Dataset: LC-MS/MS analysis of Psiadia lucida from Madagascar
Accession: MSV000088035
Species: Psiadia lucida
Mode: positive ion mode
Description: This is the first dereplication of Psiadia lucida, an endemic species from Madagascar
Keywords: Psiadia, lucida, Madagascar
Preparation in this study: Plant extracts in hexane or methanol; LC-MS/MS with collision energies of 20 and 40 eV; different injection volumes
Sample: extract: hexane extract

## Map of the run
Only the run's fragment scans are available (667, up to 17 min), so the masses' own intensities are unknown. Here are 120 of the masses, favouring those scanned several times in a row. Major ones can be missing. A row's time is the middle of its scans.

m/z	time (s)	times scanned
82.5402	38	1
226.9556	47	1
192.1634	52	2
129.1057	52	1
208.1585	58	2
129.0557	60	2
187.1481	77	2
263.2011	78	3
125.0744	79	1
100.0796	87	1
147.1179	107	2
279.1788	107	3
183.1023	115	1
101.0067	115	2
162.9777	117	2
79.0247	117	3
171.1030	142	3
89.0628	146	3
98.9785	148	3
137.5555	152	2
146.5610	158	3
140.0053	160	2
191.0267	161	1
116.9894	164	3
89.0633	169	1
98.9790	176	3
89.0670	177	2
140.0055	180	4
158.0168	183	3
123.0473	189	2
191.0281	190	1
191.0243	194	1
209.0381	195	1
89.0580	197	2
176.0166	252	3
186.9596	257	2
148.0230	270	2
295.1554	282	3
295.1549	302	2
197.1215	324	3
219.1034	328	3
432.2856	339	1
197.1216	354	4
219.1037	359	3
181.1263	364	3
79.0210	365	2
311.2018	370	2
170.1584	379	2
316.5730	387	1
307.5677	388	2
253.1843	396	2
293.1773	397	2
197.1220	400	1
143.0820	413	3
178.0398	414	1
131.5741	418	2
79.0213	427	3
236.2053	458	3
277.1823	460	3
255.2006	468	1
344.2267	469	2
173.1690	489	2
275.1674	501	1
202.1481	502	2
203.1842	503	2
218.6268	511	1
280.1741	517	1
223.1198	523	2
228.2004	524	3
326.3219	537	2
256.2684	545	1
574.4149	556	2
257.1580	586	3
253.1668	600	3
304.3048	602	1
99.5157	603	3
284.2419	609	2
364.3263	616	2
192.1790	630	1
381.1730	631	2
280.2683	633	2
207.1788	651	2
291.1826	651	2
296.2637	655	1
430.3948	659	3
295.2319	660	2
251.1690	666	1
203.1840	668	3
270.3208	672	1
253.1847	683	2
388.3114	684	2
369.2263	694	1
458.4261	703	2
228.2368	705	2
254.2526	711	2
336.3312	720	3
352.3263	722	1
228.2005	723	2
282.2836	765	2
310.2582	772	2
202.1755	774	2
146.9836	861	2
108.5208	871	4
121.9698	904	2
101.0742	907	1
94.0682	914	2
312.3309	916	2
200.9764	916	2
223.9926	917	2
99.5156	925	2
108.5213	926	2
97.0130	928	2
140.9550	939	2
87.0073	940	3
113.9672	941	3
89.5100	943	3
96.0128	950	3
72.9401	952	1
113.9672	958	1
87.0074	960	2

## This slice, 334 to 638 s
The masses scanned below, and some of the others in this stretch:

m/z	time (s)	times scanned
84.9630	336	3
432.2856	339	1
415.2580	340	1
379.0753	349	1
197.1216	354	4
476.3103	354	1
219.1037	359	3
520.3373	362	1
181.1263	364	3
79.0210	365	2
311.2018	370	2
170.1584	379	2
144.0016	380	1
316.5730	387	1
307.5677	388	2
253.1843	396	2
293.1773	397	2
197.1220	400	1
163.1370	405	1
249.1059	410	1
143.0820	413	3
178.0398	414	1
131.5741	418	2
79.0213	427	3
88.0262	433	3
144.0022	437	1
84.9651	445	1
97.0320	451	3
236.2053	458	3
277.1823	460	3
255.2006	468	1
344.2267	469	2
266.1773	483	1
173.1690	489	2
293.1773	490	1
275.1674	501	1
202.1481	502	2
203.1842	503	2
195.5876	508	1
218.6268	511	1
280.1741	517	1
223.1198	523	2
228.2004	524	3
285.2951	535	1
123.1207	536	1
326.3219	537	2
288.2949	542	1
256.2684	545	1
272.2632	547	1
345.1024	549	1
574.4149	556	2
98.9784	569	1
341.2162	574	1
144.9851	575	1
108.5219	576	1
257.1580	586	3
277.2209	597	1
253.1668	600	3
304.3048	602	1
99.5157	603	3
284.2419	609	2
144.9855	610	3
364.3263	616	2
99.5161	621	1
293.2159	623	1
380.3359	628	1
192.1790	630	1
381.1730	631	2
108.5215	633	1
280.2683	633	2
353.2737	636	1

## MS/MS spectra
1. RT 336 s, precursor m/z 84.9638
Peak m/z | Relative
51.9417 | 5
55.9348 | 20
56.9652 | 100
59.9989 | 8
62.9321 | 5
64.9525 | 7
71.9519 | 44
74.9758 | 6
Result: Reads as inorganic or metal-containing ion. Confidence 0.80.

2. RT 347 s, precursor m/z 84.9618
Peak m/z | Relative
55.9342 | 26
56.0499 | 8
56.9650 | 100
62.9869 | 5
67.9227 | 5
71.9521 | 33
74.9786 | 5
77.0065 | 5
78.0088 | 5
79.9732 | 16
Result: Reads as inorganic or metal-containing ion. Confidence 0.80.

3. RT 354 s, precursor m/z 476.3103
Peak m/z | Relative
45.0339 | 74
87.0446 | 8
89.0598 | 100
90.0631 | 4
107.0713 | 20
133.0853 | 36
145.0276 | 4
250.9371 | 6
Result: [M+NH4]+ of C20H42O11, probably decaethylene glycol, OCCOCCOCCOCCOCCOCCOCCOCCOCCOCCO. Confidence 0.85.
Candidates for C20H42O11 [M+NH4]+, with the chance of each:
- decaethylene glycol, OCCOCCOCCOCCOCCOCCOCCOCCOCCOCCO: 85%
- something else: 15%
Peaks:
- 145.0276 = C9H5O2+
- 133.0853 = C6H13O3+ from *CCOCCOCCO
- 107.0713 = C4H11O3+ from *OCCOCCO
- 89.0598 = C4H9O2+ from *CCOCCO
- 87.0446 = C4H7O2+
- 45.0339 = C2H5O+

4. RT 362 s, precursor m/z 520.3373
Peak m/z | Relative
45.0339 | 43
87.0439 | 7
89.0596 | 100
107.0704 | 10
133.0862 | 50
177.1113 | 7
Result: [M+NH4]+ of C22H46O12: undecaethylene glycol, OCCOCCOCCOCCOCCOCCOCCOCCOCCOCCOCCO. Confidence 0.94.
Candidates for C22H46O12 [M+NH4]+, with the chance of each:
- undecaethylene glycol, OCCOCCOCCOCCOCCOCCOCCOCCOCCOCCOCCO: 94%
- something else: 6%
Peaks:
- 177.1113 = C8H17O4+ from *CCOCCOCCOCCO
- 133.0862 = C6H13O3+ from *CCOCCOCCO
- 107.0704 = C4H11O3+ from *OCCOCCO
- 89.0596 = C4H9O2+ from *CCOCCO
- 87.0439 = C4H7O2+
- 45.0339 = C2H5O+

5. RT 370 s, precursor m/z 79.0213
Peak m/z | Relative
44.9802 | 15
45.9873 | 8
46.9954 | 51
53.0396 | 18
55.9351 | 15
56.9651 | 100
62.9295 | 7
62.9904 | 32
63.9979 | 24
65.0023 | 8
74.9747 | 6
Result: C2H7OS+; most likely C2H6OS as [M+H]+. No structure assigned. Some main peaks are unassigned, so the spectrum may be mixed.

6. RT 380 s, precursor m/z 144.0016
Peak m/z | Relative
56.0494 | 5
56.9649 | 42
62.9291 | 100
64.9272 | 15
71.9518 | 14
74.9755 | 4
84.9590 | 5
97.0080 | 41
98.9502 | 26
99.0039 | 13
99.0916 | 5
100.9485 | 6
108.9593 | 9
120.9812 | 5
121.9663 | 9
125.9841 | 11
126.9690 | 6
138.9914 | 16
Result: Reads as inorganic or metal-containing ion. Confidence 0.80.

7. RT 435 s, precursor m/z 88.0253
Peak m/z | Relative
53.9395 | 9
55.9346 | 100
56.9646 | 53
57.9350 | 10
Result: Reads as inorganic or metal-containing ion. Confidence 0.80.

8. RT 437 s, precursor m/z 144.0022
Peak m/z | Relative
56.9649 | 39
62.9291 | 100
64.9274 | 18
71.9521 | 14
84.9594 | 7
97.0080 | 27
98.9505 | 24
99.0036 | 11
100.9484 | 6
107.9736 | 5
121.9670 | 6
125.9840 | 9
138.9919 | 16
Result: Reads as inorganic or metal-containing ion. Confidence 0.80.

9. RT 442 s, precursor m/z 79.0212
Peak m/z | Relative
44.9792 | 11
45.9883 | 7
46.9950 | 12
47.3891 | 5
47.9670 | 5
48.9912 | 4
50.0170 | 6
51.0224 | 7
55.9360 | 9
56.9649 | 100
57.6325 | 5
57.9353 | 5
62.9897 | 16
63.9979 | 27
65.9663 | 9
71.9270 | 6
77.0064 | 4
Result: C2H7OS+; most likely C2H6OS as [M+H]+. No structure assigned. Some main peaks are unassigned, so the spectrum may be mixed.

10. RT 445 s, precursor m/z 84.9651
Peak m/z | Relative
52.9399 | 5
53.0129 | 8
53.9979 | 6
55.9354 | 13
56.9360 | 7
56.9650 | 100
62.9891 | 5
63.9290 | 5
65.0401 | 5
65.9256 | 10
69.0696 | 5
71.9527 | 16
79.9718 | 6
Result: Reads as inorganic or metal-containing ion. Confidence 0.80.

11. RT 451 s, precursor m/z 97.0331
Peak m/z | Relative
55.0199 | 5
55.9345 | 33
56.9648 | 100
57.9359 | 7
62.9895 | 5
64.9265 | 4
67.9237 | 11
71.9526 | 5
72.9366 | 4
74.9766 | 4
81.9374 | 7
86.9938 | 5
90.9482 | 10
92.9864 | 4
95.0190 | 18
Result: Tentative composition C2H9O2S+. Another ion of the same compound would help confirm this. Some main peaks are unassigned, so the spectrum may be mixed.

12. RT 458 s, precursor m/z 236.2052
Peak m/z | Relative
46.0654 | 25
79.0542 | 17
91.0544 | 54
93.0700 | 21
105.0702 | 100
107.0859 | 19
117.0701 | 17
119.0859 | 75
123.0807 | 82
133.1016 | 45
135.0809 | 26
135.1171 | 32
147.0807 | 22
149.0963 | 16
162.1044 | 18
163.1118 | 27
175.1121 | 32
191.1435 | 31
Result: Tentative composition C15H26NO+. The call may need more than this one scan. Confidence 0.62.
Peaks:
- 191.1435 = C13H19O+ (C2H7N lost)
- 163.1118 = C11H15O+ (C4H11N lost)
- 162.1044 = C11H14O+•
- 149.0963 = C10H13O+ (C5H13N lost)
- 135.1171 = C10H15+
- 135.0809 = C9H11O+
- 133.1016 = C10H13+
- 123.0807 = C8H11O+
- 119.0859 = C9H11+
- 117.0701 = C9H9+
- 107.0859 = C8H11+
- 105.0702 = C8H9+
- 93.0700 = C7H9+
- 91.0544 = C7H7+
- 79.0542 = C6H7+
- 46.0654 = C2H8N+

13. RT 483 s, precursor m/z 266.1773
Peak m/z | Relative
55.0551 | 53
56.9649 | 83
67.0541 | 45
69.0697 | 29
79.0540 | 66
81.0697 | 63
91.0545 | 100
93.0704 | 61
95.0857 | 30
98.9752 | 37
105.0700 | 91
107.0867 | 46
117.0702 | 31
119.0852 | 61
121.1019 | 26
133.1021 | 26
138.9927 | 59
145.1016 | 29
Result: The ion is C15H24NO3+. Confidence 0.94.
Peaks:
- 145.1016 = C11H13+
- 133.1021 = C10H13+
- 121.1019 = C9H13+
- 119.0852 = C9H11+
- 117.0702 = C9H9+
- 105.0700 = C8H9+
- 95.0857 = C7H11+
- 93.0704 = C7H9+
- 91.0545 = C7H7+
- 81.0697 = C6H9+
- 79.0540 = C6H7+
- 69.0697 = C5H9+
- 67.0541 = C5H7+
- 55.0551 = C4H7+

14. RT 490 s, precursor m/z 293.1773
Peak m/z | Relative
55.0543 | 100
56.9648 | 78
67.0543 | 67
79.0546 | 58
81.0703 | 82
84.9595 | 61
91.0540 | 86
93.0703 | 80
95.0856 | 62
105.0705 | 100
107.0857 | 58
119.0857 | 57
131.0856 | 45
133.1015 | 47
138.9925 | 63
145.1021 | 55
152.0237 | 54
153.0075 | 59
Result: Tentative composition C17H25O4+. Confidence 0.78.
Peaks:
- 145.1021 = C11H13+
- 133.1015 = C10H13+
- 131.0856 = C10H11+
- 119.0857 = C9H11+
- 107.0857 = C8H11+
- 105.0705 = C8H9+
- 95.0856 = C7H11+
- 93.0703 = C7H9+
- 91.0540 = C7H7+
- 81.0703 = C6H9+
- 79.0546 = C6H7+
- 67.0543 = C5H7+
- 55.0543 = C4H7+

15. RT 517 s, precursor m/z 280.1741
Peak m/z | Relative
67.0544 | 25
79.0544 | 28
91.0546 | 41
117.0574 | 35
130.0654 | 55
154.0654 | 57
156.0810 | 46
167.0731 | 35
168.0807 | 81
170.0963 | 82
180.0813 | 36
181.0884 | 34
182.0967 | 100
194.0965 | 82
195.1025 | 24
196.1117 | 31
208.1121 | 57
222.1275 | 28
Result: Tentative composition C19H22NO+. Confidence 0.61.
Peaks:
- 222.1275 = C16H16N+ (C3H6O lost)
- 208.1121 = C15H14N+ (C4H8O lost)
- 196.1117 = C14H14N+ (C5H8O lost)
- 194.0965 = C14H12N+ (C5H10O lost)
- 182.0967 = C13H12N+ (C6H10O lost)
- 181.0884 = C13H11N+•
- 180.0813 = C13H10N+
- 170.0963 = C12H12N+
- 168.0807 = C12H10N+
- 167.0731 = C12H9N+•
- 156.0810 = C11H10N+
- 154.0654 = C11H8N+
- 130.0654 = C9H8N+
- 117.0574 = C8H7N+•
- 91.0546 = C7H7+
- 79.0544 = C6H7+
- 67.0544 = C5H7+

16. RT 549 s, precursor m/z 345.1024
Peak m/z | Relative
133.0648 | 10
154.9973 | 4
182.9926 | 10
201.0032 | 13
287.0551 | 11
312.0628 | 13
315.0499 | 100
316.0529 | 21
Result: [M+H]+ of C18H16O7, probably Nevadensin, COc1ccc(-c2cc(=O)c3c(O)c(OC)c(O)c(OC)c3o2)cc1. Confidence 0.77. Class: Flavonoids.
Candidates for C18H16O7 [M+H]+, with the chance of each:
- Nevadensin, COc1ccc(-c2cc(=O)c3c(O)c(OC)c(O)c(OC)c3o2)cc1: 77%
- something else: 23%
Peaks:
- 315.0499 = C16H11O7+ (C2H6 lost)
- 312.0628 = C17H12O6+•
- 287.0551 = C15H11O6+ (C3H6O lost)
- 201.0032 = C7H5O7+
- 133.0648 = C9H9O+

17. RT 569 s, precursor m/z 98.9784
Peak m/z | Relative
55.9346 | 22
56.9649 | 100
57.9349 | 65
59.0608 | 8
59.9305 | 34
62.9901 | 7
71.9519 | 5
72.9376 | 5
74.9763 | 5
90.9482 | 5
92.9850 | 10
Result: Reads as inorganic or metal-containing ion. Confidence 0.80.

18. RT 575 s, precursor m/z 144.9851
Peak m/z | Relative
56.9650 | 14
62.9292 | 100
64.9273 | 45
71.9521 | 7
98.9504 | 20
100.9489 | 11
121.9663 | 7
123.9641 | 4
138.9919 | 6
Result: Reads as inorganic or metal-containing ion. A better scan would help confirm this. Confidence 0.60.

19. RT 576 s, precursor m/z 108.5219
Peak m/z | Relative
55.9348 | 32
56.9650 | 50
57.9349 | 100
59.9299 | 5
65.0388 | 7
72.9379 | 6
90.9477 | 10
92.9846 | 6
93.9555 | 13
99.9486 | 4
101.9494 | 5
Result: Reads as inorganic or metal-containing ion. Confidence 0.80.

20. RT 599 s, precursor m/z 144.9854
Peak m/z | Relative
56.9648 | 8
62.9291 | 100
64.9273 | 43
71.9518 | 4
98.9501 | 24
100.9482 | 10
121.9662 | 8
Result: Reads as inorganic or metal-containing ion. Confidence 0.80.

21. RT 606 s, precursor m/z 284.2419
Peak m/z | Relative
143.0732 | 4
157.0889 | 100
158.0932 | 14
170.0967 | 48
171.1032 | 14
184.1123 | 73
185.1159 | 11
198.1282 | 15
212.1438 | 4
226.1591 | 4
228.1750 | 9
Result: C20H30N+; most likely C20H29N as [M+H]+. No structure assigned. Confidence 0.87.
Peaks:
- 228.1750 = C16H22N+ (C4H8 lost)
- 226.1591 = C16H20N+ (C4H10 lost)
- 212.1438 = C15H18N+ (C5H12 lost)
- 198.1282 = C14H16N+ (C6H14 lost)
- 184.1123 = C13H14N+
- 170.0967 = C12H12N+
- 157.0889 = C11H11N+•

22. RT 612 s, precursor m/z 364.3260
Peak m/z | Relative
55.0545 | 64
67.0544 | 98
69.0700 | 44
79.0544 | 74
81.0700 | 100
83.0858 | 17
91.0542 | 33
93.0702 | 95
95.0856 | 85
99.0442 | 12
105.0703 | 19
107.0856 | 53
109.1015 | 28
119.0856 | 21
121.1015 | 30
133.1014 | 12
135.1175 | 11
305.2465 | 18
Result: C23H42NO2+; most likely C23H42NO2 as [M]+. No structure assigned. Confidence 0.94.
Peaks:
- 135.1175 = C10H15+
- 133.1014 = C10H13+
- 121.1015 = C9H13+
- 119.0856 = C9H11+
- 109.1015 = C8H13+
- 107.0856 = C8H11+
- 105.0703 = C8H9+
- 99.0442 = C5H7O2+
- 95.0856 = C7H11+
- 93.0702 = C7H9+
- 91.0542 = C7H7+
- 83.0858 = C6H11+
- 81.0700 = C6H9+
- 79.0544 = C6H7+
- 69.0700 = C5H9+
- 67.0544 = C5H7+
- 55.0545 = C4H7+

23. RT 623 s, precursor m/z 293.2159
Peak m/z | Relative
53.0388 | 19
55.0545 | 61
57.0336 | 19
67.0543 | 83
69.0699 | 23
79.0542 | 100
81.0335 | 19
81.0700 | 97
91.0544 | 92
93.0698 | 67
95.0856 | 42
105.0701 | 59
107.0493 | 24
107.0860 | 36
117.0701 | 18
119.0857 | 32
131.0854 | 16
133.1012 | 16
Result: The ion is C18H29O3+. Confidence 1.00.
Peaks:
- 133.1012 = C10H13+
- 131.0854 = C10H11+
- 119.0857 = C9H11+
- 117.0701 = C9H9+
- 107.0860 = C8H11+
- 107.0493 = C7H7O+
- 105.0701 = C8H9+
- 95.0856 = C7H11+
- 93.0698 = C7H9+
- 91.0544 = C7H7+
- 81.0700 = C6H9+
- 81.0335 = C5H5O+
- 79.0542 = C6H7+
- 69.0699 = C5H9+
- 67.0543 = C5H7+
- 57.0336 = C3H5O+
- 55.0545 = C4H7+
- 53.0388 = C4H5+

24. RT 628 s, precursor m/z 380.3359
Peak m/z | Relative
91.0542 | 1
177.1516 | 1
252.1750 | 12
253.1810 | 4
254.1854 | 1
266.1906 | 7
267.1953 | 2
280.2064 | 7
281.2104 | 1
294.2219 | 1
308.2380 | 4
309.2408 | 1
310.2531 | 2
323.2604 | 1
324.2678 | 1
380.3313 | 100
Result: Tentative composition C27H42N+. Confidence 0.58.
Peaks:
- 380.3313 = precursor
- 324.2678 = C23H34N+ (C4H8 lost)
- 310.2531 = C22H32N+ (C5H10 lost)
- 308.2380 = C22H30N+ (C5H12 lost)
- 294.2219 = C21H28N+ (C6H14 lost)
- 280.2064 = C20H26N+
- 266.1906 = C19H24N+
- 252.1750 = C18H22N+
- 91.0542 = C7H7+

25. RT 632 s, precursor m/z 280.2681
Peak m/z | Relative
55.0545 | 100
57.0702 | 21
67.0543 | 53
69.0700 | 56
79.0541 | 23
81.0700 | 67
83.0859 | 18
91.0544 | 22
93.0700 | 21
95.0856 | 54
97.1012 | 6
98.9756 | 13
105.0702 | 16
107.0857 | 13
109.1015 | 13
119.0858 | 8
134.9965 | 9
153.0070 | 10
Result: The ion is C18H34NO+. Confidence 1.00.
Peaks:
- 119.0858 = C9H11+
- 109.1015 = C8H13+
- 107.0857 = C8H11+
- 105.0702 = C8H9+
- 97.1012 = C7H13+
- 95.0856 = C7H11+
- 93.0700 = C7H9+
- 91.0544 = C7H7+
- 83.0859 = C6H11+
- 81.0700 = C6H9+
- 79.0541 = C6H7+
- 69.0700 = C5H9+
- 67.0543 = C5H7+
- 57.0702 = C4H9+
- 55.0545 = C4H7+

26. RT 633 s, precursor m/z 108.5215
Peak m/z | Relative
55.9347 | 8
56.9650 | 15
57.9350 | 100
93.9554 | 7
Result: Reads as inorganic or metal-containing ion. Confidence 0.80.

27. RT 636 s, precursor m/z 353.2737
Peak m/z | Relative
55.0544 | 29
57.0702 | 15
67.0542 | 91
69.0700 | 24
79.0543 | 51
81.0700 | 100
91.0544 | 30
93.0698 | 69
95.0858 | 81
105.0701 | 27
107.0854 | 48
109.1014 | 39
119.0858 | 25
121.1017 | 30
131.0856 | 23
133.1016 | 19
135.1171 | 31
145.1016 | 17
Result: Tentatively the lipid MG 18:3 (C21H36O4, [M+H]+). Confidence 0.55.
Peaks:
- 145.1016 = C11H13+
- 135.1171 = C10H15+
- 133.1016 = C10H13+
- 131.0856 = C10H11+
- 121.1017 = C9H13+
- 119.0858 = C9H11+
- 109.1014 = C8H13+
- 107.0854 = C8H11+
- 105.0701 = C8H9+
- 95.0858 = C7H11+
- 93.0698 = C7H9+
- 91.0544 = C7H7+
- 81.0700 = C6H9+
- 79.0543 = C6H7+
- 69.0700 = C5H9+
- 67.0542 = C5H7+
- 57.0702 = C4H9+
- 55.0544 = C4H7+

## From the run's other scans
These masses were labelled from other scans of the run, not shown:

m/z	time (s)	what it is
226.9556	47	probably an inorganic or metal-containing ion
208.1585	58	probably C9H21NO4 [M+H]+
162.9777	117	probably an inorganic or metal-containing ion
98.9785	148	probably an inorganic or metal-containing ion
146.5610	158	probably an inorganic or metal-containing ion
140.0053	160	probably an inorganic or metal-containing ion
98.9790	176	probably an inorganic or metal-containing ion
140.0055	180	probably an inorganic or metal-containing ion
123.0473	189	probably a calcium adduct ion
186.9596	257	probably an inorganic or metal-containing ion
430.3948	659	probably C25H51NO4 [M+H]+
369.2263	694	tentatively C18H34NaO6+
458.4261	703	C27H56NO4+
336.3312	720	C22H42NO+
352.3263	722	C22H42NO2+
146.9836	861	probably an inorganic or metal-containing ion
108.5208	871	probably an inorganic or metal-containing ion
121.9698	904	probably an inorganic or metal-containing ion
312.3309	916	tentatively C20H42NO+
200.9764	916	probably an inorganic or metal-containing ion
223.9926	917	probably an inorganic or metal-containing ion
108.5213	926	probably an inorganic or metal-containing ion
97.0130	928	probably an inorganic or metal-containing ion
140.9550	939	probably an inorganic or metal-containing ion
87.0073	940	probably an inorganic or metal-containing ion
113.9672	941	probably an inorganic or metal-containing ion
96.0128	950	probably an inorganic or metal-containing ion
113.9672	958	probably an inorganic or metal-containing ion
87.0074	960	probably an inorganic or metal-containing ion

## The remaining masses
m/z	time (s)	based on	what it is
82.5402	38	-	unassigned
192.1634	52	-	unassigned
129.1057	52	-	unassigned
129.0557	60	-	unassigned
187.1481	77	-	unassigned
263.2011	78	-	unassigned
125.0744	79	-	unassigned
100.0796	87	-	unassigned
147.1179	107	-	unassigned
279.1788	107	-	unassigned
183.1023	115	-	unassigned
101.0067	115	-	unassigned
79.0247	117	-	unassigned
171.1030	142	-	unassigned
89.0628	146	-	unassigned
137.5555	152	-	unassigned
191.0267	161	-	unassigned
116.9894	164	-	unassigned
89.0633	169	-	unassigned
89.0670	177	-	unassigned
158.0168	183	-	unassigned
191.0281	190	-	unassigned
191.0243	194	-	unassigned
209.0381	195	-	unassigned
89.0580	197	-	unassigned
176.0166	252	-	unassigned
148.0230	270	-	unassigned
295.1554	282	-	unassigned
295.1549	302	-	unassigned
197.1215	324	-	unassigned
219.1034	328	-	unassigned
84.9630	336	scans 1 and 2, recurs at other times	probably an inorganic or metal-containing ion (perhaps background, or a peak's tail)
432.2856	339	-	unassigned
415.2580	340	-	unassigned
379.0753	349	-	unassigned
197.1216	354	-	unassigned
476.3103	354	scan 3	likely decaethylene glycol, C20H42O11 [M+NH4]+, usually a lab contaminant
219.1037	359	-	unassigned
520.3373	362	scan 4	undecaethylene glycol, C22H46O12 [M+NH4]+, usually a lab contaminant
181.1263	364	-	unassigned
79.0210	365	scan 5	probably C2H6OS [M+H]+ (the spectrum may be mixed)
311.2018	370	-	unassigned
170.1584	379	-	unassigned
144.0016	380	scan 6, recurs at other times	probably an inorganic or metal-containing ion (perhaps background, or a peak's tail)
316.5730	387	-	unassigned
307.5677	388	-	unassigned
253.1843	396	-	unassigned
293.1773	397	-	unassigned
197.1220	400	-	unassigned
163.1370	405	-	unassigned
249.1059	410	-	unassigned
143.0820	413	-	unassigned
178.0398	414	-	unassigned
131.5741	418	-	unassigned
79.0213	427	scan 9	probably C2H6OS [M+H]+ (the spectrum may be mixed)
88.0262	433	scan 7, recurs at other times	probably an inorganic or metal-containing ion (perhaps background, or a peak's tail)
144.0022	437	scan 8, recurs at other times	probably an inorganic or metal-containing ion (perhaps background, or a peak's tail)
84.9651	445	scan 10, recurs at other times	probably an inorganic or metal-containing ion (perhaps background, or a peak's tail)
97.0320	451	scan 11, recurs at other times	tentatively C2H9O2S+ (the spectrum may be mixed) (perhaps background, or a peak's tail)
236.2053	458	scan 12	tentatively C15H26NO+
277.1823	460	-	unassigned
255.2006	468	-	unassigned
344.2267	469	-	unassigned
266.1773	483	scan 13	C15H24NO3+
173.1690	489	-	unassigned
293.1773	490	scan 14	tentatively C17H25O4+
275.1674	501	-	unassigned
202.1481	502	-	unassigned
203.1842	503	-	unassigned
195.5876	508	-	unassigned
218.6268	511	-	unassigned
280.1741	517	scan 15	tentatively C19H22NO+
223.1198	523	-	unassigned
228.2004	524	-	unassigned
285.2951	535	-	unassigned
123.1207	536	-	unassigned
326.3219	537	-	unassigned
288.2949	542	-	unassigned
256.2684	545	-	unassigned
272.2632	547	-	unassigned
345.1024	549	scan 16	likely Nevadensin, C18H16O7 [M+H]+
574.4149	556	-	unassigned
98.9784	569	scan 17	probably an inorganic or metal-containing ion
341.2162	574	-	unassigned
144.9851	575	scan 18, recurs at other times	probably an inorganic or metal-containing ion (perhaps background, or a peak's tail)
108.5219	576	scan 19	probably an inorganic or metal-containing ion
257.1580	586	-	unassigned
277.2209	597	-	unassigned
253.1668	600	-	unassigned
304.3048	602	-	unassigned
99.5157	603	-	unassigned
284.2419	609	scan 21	probably C20H29N [M+H]+
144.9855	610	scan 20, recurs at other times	probably an inorganic or metal-containing ion (perhaps background, or a peak's tail)
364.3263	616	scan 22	probably C23H42NO2 [M]+
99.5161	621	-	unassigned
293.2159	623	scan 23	C18H29O3+
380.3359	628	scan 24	tentatively C27H42N+
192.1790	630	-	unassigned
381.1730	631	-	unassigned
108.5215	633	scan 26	probably an inorganic or metal-containing ion
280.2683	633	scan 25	C18H34NO+
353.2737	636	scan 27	tentatively MG 18:3, C21H36O4 [M+H]+
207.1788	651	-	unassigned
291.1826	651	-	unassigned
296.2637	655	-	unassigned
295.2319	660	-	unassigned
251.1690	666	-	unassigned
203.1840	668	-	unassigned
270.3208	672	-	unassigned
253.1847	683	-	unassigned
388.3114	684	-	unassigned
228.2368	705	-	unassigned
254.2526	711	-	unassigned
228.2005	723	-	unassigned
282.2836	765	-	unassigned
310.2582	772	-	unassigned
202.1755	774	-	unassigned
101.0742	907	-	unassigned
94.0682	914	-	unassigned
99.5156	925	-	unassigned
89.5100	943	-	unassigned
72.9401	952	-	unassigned